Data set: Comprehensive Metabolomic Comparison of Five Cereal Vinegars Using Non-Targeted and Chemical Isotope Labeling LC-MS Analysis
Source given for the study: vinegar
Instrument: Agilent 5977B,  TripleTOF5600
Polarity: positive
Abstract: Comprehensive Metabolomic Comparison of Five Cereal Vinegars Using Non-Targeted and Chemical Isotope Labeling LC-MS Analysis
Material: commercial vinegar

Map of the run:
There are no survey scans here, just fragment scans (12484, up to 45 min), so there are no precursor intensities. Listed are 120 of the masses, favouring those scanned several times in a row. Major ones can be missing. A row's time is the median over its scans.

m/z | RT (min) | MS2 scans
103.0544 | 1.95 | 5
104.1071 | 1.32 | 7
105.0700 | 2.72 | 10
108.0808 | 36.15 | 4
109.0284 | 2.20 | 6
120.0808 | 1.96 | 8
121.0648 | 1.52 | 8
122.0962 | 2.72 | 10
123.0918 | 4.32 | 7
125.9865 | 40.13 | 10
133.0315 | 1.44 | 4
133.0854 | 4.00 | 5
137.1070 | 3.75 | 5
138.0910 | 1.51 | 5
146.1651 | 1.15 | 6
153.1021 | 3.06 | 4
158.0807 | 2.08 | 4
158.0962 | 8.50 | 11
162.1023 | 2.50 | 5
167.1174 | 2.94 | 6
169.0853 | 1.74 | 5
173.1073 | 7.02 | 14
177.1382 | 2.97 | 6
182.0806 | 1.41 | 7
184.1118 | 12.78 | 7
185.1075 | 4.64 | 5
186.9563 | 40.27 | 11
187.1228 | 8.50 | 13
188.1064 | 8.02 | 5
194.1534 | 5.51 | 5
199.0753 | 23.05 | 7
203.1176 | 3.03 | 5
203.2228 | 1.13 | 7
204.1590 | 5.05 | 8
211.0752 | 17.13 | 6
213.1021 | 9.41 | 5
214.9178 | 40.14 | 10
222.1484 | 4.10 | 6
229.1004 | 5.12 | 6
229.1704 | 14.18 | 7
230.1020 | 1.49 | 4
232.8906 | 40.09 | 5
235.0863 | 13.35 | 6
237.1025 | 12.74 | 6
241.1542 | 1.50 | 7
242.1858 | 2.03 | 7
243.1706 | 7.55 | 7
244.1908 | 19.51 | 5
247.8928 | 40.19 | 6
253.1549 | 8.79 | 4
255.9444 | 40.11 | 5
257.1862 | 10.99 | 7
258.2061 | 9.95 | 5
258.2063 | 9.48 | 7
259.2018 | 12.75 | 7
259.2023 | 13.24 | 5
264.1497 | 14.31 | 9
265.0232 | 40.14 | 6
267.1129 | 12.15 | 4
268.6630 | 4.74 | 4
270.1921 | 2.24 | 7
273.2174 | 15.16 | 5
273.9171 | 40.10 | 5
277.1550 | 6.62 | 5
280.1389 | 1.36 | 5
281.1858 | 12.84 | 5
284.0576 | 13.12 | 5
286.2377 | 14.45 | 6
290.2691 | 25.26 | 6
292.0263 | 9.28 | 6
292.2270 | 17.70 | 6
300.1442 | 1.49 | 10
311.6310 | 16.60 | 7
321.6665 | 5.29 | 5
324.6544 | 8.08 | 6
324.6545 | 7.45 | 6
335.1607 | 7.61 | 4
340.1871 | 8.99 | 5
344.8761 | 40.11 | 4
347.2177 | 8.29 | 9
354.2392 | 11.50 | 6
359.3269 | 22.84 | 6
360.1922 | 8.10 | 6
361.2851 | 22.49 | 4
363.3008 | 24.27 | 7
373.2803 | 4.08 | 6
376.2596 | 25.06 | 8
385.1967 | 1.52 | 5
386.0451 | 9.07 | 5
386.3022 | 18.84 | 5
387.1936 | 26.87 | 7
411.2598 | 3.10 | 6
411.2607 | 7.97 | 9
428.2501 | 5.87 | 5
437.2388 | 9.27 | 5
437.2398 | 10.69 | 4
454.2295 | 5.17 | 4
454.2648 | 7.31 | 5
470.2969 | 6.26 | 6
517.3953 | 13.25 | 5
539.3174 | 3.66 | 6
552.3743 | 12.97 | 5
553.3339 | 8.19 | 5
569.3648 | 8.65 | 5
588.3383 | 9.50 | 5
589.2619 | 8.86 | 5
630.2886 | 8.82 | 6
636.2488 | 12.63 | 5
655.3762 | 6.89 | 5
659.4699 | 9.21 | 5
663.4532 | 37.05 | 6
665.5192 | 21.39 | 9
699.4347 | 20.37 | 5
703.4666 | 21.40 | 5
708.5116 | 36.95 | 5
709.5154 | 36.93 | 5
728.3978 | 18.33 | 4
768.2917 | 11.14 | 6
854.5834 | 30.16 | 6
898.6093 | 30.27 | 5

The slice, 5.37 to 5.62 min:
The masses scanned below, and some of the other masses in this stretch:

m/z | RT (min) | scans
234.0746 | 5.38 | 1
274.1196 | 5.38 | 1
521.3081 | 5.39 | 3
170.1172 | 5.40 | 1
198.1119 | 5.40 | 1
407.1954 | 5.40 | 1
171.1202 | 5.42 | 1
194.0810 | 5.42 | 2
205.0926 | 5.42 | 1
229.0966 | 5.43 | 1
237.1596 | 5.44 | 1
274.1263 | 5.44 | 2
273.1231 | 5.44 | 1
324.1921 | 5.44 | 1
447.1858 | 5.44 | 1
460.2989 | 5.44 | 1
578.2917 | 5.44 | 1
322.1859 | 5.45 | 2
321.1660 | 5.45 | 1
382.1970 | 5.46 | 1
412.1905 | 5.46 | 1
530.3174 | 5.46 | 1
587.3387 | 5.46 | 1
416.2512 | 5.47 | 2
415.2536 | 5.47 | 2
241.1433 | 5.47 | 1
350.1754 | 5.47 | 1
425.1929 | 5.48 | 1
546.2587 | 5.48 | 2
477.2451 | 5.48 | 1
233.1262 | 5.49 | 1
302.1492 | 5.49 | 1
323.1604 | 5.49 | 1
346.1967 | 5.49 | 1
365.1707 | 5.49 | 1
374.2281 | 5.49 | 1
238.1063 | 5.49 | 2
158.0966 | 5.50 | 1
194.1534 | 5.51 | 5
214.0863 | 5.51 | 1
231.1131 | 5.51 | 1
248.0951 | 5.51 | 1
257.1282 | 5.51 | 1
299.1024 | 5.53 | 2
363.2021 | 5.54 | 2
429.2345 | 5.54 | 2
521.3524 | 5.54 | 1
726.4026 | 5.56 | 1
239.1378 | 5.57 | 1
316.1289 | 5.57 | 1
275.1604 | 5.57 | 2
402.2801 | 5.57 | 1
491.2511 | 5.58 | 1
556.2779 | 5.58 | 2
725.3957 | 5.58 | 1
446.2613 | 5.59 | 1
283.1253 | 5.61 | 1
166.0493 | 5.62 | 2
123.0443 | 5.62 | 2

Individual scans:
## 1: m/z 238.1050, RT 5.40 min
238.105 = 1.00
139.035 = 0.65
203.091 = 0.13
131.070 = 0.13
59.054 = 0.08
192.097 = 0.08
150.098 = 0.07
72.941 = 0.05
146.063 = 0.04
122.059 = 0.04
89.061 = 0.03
Composition C10H17NNaO4+; not identified further. A better scan would help confirm this.

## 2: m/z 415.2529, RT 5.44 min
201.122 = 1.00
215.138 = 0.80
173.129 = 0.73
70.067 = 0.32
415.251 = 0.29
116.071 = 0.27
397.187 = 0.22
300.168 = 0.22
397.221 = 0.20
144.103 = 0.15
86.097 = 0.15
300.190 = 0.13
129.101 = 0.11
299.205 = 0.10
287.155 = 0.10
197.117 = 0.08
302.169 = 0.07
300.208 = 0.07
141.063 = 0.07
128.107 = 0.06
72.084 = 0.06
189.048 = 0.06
Ion C19H35N4O6+, likely [M+H]+ of C19H34N4O6; structure open. Confidence 0.94.
Assigned peaks: 86.097 C5H12N+; 116.071 C5H10NO2+; 128.107 C7H14NO+; 173.129 C8H17N2O2+; 197.117 C11H17O3+; 201.122 C9H17N2O3+; 215.138 C10H19N2O3+; 300.168 C14H24N2O5+•; 300.190 C14H26N3O4+ loss of C5H9NO2; 300.208 C18H26N3O+; 302.169 C13H24N3O5+ loss of C6H11NO; 397.221 C19H31N3O6+•; 415.251 C19H35N4O6+ (precursor)

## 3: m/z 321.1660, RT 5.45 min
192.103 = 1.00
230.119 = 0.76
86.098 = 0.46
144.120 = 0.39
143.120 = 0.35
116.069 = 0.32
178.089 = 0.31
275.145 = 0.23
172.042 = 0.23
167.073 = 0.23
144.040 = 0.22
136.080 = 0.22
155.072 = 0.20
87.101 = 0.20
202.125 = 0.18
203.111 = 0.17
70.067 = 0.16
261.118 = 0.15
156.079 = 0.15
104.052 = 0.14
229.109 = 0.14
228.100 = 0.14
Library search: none. No formula scored well. By mass alone: 86.098 C5H12N+. Possible markers: 86.098 (leucine or isoleucine immonium).

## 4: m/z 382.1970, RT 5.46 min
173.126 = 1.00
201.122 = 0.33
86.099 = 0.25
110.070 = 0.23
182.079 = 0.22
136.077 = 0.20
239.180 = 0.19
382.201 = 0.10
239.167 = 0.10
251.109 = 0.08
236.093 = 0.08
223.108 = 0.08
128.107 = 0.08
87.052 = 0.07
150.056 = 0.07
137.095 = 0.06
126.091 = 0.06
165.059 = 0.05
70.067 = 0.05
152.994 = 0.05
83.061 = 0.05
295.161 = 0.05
Composition C18H28N3O6+; not identified further.

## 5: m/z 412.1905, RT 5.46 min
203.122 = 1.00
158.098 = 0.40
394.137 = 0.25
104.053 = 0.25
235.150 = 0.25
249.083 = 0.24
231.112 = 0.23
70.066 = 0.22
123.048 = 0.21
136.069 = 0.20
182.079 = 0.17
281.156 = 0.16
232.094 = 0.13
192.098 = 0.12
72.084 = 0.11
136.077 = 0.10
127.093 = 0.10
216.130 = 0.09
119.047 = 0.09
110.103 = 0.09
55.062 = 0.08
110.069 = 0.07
Tentative composition C19H30N3O5S+. Confidence 0.62.
Assigned peaks: 70.066 C4H8N+; 104.053 C4H10NS+; 123.048 C4H11O2S+; 192.098 C6H14N3O4+; 203.122 C9H19N2OS+; 231.112 C13H15N2O2+ loss of C6H15NO3S; 232.094 C8H14N3O5+ loss of C11H16S; 235.150 C15H23S+ loss of C4H7N3O5; 249.083 C13H15NO2S+•
Ranked candidates for C19H29N3O5S [M+H]+: 0.11 Met-Val-Tyr, CSCCC(N)C(=O)NC(C(=O)NC(Cc1ccc(O)cc1)C(=O)O)C(C)C; 0.10 Val-Met-Tyr, CSCCC(NC(=O)C(N)C(C)C)C(=O)NC(Cc1ccc(O)cc1)C(=O)O; 0.04 CCCC(NC(=O)C(N)CCSC)C(=O)NC(Cc1ccc(O)cc1)C(=O)O (in silico); 0.75 none of these

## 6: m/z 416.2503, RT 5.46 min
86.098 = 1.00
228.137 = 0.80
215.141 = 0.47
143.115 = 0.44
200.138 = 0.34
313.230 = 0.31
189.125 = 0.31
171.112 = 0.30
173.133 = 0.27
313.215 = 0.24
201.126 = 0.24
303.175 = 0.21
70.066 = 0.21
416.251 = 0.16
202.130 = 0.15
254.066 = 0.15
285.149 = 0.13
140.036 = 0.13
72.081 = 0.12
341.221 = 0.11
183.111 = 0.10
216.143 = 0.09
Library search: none. No formula scored well. By mass alone: 173.133 C13H17+, 72.081 C4H10N+, 70.066 C4H8N+. Possible markers: 70.066 (proline immonium).

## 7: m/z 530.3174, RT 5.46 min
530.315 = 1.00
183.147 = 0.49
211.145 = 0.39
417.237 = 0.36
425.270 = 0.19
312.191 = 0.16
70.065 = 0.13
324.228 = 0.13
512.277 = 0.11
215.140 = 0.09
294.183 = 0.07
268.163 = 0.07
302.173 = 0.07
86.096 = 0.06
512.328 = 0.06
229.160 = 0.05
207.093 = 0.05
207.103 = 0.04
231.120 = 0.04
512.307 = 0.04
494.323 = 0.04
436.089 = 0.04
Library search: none. No formula scored well. By mass alone: 86.096 C5H12N+, 70.065 C4H8N+. Possible markers: 70.065 (proline immonium).

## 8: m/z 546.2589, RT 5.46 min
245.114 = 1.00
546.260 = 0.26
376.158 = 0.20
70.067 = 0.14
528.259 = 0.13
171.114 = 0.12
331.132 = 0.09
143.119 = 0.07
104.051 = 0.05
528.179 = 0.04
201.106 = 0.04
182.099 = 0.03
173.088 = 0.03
Ion C23H40N5O8S+, likely [M+H]+ of C23H39N5O8S; structure open. Confidence 0.96.
Assigned peaks: 143.119 C7H15N2O+; 171.114 C8H15N2O2+; 245.114 C10H17N2O5+; 331.132 C14H23N2O5S+; 376.158 C20H26NO4S+; 546.260 C23H40N5O8S+ (precursor)

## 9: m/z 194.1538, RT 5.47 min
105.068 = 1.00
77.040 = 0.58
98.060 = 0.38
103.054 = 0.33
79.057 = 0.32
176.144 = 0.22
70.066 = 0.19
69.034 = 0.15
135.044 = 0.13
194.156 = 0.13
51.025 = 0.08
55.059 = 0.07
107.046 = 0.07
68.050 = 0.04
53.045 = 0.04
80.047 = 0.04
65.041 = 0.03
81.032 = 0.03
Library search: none. No formula scored well. Precursor loses H2O to 176.144. By mass alone: 70.066 C4H8N+, 69.034 C4H5O+. Possible markers: 70.066 (proline immonium).

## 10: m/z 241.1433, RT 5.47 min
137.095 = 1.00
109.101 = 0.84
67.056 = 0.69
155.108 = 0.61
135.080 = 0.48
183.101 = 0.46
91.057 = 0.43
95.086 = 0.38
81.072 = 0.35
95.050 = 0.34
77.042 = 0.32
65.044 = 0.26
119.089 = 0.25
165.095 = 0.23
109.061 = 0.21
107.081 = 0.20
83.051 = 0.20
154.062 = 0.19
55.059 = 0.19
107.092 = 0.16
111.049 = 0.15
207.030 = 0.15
Tentative composition C13H21O4+. A better scan would help confirm this.

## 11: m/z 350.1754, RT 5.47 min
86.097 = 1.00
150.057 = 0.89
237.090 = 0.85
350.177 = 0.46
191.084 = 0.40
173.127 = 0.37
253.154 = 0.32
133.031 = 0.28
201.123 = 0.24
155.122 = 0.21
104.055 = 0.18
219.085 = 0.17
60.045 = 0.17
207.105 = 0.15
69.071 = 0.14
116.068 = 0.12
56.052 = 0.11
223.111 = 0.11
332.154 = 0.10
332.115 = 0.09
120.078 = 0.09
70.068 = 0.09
Ion C14H28N3O5S+, likely [M+H]+ of C14H27N3O5S; structure open. Confidence 0.94.
Assigned peaks: 60.045 C2H6NO+; 69.071 C5H9+; 86.097 C5H12N+; 150.057 C5H12NO2S+; 191.084 C7H15N2O2S+ loss of C7H13NO3; 201.123 C9H17N2O3+ loss of C5H11NO2S; 207.105 C9H19O3S+ loss of C5H9N3O2; 223.111 C8H19N2O3S+ loss of C6H9NO2; 237.090 C8H17N2O4S+ loss of C6H11NO; 253.154 C13H21N2O3+; 350.177 C14H28N3O5S+ (precursor)
Ranked candidates for C14H27N3O5S [M+H]+: 0.53 Ile-Ser-Met, CCC(C)C(N)C(=O)NC(CO)C(=O)NC(CCSC)C(=O)O; 0.47 none of these

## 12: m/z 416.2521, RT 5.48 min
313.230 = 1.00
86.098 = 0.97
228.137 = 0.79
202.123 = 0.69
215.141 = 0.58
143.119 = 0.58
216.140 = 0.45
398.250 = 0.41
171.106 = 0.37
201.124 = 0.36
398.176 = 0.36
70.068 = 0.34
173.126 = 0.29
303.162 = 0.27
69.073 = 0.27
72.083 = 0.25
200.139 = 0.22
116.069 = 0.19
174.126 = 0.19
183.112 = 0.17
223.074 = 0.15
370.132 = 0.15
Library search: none. No formula scored well. By mass alone: 143.119 C7H15N2O+.

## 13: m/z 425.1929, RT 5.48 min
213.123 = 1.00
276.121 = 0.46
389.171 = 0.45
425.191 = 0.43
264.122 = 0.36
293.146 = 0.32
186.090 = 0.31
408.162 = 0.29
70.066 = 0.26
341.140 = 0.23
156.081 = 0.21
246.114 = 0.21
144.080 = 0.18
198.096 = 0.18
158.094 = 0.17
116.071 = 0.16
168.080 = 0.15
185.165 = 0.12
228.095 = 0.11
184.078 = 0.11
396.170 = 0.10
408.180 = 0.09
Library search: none. No formula scored well. Precursor loses 2 H2O to 389.171. By mass alone: 156.081 C11H10N+, 144.080 C10H10N+, 116.071 C5H10NO2+, 70.066 C4H8N+. Possible markers: 70.066 (proline immonium).

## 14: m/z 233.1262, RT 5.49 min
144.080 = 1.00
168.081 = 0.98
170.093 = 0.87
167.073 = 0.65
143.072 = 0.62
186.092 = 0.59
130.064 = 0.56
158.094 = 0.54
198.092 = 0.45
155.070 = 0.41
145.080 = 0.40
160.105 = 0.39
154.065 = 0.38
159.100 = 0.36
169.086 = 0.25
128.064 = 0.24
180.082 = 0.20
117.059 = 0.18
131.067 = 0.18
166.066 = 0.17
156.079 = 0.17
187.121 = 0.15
Tentative composition C13H17N2O2+. This spectrum alone may not be enough to confirm it. Confidence 0.76.
Assigned peaks: 130.064 C9H8N+ loss of C4H9NO2; 144.080 C10H10N+ loss of C3H7NO2; 154.065 C11H8N+; 166.066 C12H8N+; 167.073 C12H9N+•; 168.081 C12H10N+; 180.082 C13H10N+ loss of 2 H2O + NH3; 186.092 C12H12NO+ loss of CH5NO; 198.092 C13H12NO+ loss of H2O + NH3

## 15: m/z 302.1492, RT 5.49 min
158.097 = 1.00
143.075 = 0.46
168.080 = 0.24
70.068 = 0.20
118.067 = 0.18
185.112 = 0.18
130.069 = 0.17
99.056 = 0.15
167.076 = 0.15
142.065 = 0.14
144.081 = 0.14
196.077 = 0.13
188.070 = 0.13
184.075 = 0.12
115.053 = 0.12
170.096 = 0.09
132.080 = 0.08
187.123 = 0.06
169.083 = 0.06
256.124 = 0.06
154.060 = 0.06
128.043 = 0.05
Ion C16H20N3O3+, likely [M+H]+ of C16H19N3O3; structure open. Confidence 0.95. Class: Harmala alkaloids.
Assigned peaks: 99.056 C4H7N2O+; 115.053 C9H7+ loss of C7H13N3O3; 132.080 C9H10N+ loss of C7H10N2O3; 142.065 C10H8N+ loss of C6H12N2O3; 144.081 C10H10N+ loss of C6H10N2O3; 154.060 C6H8N3O2+ loss of C10H12O; 158.097 C11H12N+ loss of C5H8N2O3; 168.080 C12H10N+ loss of C4H10N2O3; 170.096 C12H12N+ loss of C4H8N2O3; 184.075 C12H10NO+ loss of C4H10N2O2; 187.123 C12H15N2+ loss of C4H5NO3; 188.070 C11H10NO2+ loss of C5H10N2O; 196.077 C13H10NO+ loss of C3H10N2O2
Ranked candidates for C16H19N3O3 [M+H]+: 0.19 CC(NC(=O)C1Cc2c([nH]c3ccccc23)C(C)N1)C(=O)O (in silico); 0.81 none of these

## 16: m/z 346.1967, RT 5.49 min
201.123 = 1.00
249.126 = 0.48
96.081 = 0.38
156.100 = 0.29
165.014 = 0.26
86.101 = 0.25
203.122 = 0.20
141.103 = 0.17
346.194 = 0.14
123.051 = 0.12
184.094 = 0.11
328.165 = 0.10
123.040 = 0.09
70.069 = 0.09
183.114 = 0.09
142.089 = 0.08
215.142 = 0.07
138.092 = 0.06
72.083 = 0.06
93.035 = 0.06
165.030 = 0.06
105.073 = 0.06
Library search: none. No formula scored well. By mass alone: 138.092 C8H12NO+, 96.081 C6H10N+.

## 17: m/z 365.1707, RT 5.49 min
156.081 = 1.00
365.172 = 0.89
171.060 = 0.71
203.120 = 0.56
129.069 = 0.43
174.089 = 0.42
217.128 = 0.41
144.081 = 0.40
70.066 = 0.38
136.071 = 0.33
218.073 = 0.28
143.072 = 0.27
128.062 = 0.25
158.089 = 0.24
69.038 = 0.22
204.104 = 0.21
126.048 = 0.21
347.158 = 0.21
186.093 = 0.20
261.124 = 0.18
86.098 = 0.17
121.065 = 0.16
Tentative composition C18H25N2O6+. Confidence 0.54.
Assigned peaks: 70.066 C4H8N+; 121.065 C8H9O+; 128.062 C10H8+•; 143.072 C10H9N+•; 144.081 C10H10N+; 156.081 C11H10N+; 171.060 C3H11N2O6+ loss of C15H14; 186.093 C12H12NO+ loss of C6H13NO5; 218.073 C16H10O+•; 261.124 C14H17N2O3+ loss of C4H8O3; 347.158 C18H23N2O5+ loss of H2O; 365.172 C18H25N2O6+ (precursor)

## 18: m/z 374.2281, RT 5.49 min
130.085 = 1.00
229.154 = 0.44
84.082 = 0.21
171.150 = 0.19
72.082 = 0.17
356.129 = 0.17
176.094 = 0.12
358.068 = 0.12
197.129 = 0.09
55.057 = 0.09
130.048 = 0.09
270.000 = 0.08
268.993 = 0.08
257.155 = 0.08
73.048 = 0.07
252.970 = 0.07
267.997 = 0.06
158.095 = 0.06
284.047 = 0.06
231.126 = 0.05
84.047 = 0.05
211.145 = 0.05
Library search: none. No formula scored well. Precursor loses C8H13NO5 to 171.150. By mass alone: 171.150 C9H19N2O+, 72.082 C4H10N+.

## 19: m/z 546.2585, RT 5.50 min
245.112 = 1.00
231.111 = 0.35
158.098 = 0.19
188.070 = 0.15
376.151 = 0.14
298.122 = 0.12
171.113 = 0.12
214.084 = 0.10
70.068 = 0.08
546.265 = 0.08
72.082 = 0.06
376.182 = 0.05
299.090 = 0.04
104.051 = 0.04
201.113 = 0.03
Ion C23H40N5O8S+, likely [M+H]+ of C23H39N5O8S; structure open. A better scan would help confirm this. Confidence 0.93.
Assigned peaks: 72.082 C4H10N+; 171.113 C8H15N2O2+; 188.070 C11H10NO2+; 376.182 C14H26N5O7+ loss of C9H14OS; 546.265 C23H40N5O8S+ (precursor)

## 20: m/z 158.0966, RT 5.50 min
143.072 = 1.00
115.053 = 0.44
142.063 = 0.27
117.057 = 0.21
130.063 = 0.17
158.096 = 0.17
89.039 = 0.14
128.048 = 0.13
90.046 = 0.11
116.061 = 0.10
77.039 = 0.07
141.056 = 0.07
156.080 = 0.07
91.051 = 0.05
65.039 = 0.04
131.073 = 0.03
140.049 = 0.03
Composition C11H12N+; not identified further. May be an in-source fragment. Confidence 1.00.
Assigned peaks: 65.039 C5H5+ loss of C6H7N; 77.039 C6H5+ loss of C5H7N; 89.039 C7H5+ loss of C4H7N; 90.046 C7H6+•; 115.053 C9H7+ loss of C2H5N; 116.061 C9H8+•; 117.057 C8H7N+•; 143.072 C10H9N+•; 158.096 C11H12N+ (precursor)

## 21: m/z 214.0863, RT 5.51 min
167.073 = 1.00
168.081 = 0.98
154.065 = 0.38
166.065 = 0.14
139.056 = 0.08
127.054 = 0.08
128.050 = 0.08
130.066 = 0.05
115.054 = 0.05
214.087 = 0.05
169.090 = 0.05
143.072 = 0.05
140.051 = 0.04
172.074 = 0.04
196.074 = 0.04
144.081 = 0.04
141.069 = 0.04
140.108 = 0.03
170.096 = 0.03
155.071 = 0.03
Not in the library, but it fragments like ethyl 9H-carbazole-3-carboxylate (CCOC(=O)c1ccc2[nH]c3ccccc3c2c1) offset by -26.0157 = -C2H2. 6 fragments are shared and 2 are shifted. That gives C13H11NO2 ([M+H]+). Treat the relationship as a lead only.
Assigned peaks: 115.054 C9H7+ loss of C4H5NO2; 128.050 C9H6N+ loss of C4H6O2; 141.069 C11H9+ loss of C2H3NO2; 154.065 C11H8N+ loss of C2H4O2; 166.065 C12H8N+ loss of CH4O2; 167.073 C12H9N+•; 168.081 C12H10N+ loss of CH2O2; 214.087 C13H12NO2+ (precursor)

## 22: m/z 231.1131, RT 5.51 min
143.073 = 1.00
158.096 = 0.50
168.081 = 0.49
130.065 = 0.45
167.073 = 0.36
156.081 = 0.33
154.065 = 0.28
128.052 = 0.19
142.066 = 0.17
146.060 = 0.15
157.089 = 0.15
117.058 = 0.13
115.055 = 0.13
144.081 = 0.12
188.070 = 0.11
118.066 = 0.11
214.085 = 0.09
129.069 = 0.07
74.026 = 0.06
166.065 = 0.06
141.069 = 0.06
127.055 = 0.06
Level 2: Tetrahydroharman-3-carboxylic acid | C13H14N2O2 | [M+H]+ | CC1NC(C(=O)O)Cc2c1[nH]c1ccccc21.
Assigned peaks: 115.055 C9H7+ loss of C4H8N2O2; 117.058 C8H7N+•; 118.066 C8H8N+ loss of C5H7NO2; 127.055 C10H7+ loss of C3H8N2O2; 129.069 C10H9+ loss of C3H6N2O2; 130.065 C9H8N+ indolylmethyl (quinolinium); 142.066 C10H8N+ loss of C3H7NO2; 143.073 C10H9N+•; 144.081 C10H10N+ loss of C3H5NO2; 146.060 C9H8NO+ loss of C4H7NO; 154.065 C11H8N+ loss of C2H7NO2; 156.081 C11H10N+ loss of C2H5NO2; 157.089 C11H11N+•; 158.096 C11H12N+ loss of C2H3NO2; 167.073 C12H9N+•; 168.081 C12H10N+ loss of CH5NO2

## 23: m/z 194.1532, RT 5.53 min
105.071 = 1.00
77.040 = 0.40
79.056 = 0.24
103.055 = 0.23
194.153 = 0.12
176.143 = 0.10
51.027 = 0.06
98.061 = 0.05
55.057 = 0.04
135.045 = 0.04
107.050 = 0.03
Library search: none. No formula scored well. Precursor loses H2O to 176.143. By mass alone: 105.071 C8H9+.

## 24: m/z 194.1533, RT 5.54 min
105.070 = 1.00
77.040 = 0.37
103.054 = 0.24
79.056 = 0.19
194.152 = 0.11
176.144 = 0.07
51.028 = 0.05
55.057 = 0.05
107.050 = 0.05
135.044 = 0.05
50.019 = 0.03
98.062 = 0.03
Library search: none. No formula scored well. By mass alone: 107.050 C7H7O+, 105.070 C8H9+.

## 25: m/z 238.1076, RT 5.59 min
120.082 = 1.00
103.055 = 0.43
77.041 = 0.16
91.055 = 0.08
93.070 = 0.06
[M+H]+ of C12H15NO4; probably N-lactoyl-phenylalanine, CC(O)C(=O)NC(Cc1ccccc1)C(=O)O or a near isomer. Confidence 0.88.
Assigned peaks: 91.055 C7H7+ loss of C5H9NO4; 93.070 C7H9+ loss of C5H7NO4; 103.055 C8H7+ loss of C4H9NO4; 120.082 C8H10N+ loss of C4H6O4
Ranked candidates for C12H15NO4 [M+H]+: 0.45 N-lactoyl-phenylalanine, CC(O)C(=O)NC(Cc1ccccc1)C(=O)O; 0.55 none of these

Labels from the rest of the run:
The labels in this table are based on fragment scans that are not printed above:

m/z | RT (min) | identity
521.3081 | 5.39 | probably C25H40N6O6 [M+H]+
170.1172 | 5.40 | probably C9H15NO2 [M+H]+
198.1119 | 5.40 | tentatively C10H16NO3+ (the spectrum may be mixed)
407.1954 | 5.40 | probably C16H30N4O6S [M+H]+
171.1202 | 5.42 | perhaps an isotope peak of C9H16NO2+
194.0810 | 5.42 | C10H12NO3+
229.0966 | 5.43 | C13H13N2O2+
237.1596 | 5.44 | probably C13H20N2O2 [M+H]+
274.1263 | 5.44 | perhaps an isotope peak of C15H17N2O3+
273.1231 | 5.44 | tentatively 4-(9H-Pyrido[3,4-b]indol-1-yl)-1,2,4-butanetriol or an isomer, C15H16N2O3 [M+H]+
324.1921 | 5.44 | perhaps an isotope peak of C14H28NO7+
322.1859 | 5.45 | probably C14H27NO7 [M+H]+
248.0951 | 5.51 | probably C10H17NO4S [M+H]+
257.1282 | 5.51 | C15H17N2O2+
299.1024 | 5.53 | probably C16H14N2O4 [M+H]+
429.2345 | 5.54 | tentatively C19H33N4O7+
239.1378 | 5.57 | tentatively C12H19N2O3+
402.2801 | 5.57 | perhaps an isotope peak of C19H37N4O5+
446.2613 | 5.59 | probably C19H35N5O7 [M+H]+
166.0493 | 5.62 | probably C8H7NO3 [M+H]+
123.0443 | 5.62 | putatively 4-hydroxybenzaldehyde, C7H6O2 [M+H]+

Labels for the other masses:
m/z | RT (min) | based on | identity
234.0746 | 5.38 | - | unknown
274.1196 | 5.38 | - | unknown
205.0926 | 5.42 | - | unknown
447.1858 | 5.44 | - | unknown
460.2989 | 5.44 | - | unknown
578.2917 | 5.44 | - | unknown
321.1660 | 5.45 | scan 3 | unknown
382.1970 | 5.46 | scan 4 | probably C18H28N3O6+
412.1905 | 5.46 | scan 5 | tentatively C19H30N3O5S+
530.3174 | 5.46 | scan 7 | unknown
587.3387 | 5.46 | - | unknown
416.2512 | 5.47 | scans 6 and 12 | unknown
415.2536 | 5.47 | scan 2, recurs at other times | probably C19H34N4O6 [M+H]+ (perhaps background, or a peak's tail)
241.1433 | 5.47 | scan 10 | tentatively C13H21O4+
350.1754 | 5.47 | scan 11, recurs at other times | probably C14H27N3O5S [M+H]+ (perhaps background, or a peak's tail)
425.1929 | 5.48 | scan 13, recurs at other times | unknown (perhaps background, or a peak's tail)
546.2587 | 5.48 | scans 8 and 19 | probably C23H39N5O8S [M+H]+
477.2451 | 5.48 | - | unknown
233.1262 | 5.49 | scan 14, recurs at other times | tentatively C13H17N2O2+ (perhaps background, or a peak's tail)
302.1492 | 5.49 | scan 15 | probably C16H19N3O3 [M+H]+
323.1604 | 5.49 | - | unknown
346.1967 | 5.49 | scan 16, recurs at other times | unknown (perhaps background, or a peak's tail)
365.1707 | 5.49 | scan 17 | tentatively C18H25N2O6+
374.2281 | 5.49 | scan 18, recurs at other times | unknown (perhaps background, or a peak's tail)
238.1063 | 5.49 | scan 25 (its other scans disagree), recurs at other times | likely N-lactoyl-phenylalanine or an isomer, C12H15NO4 [M+H]+ (perhaps background, or a peak's tail)
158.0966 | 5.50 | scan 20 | C11H12N+
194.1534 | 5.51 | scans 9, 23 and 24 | unknown
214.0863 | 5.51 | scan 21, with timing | probably [M+H-NH3]+ of the molecule that gives 231.1131 (putatively Tetrahydroharman-3-carboxylic acid)
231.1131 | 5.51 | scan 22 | putatively Tetrahydroharman-3-carboxylic acid, C13H14N2O2 [M+H]+
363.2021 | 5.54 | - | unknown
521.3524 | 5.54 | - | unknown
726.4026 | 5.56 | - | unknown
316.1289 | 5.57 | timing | probably [M+NH4]+ of the molecule that gives 299.1024 (C16H14N2O4)
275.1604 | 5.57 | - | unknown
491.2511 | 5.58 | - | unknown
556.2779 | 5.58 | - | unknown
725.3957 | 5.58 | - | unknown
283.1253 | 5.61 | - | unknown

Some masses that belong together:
- At 5.51 min, 2 masses probably come from one molecule, putatively Tetrahydroharman-3-carboxylic acid (C13H14N2O2): 231.1131 [M+H]+ and 214.0863 [M+H-NH3]+.
- At 5.53 min, 2 masses probably come from one molecule, C16H14N2O4: 299.1024 [M+H]+ and 316.1289 [M+NH4]+.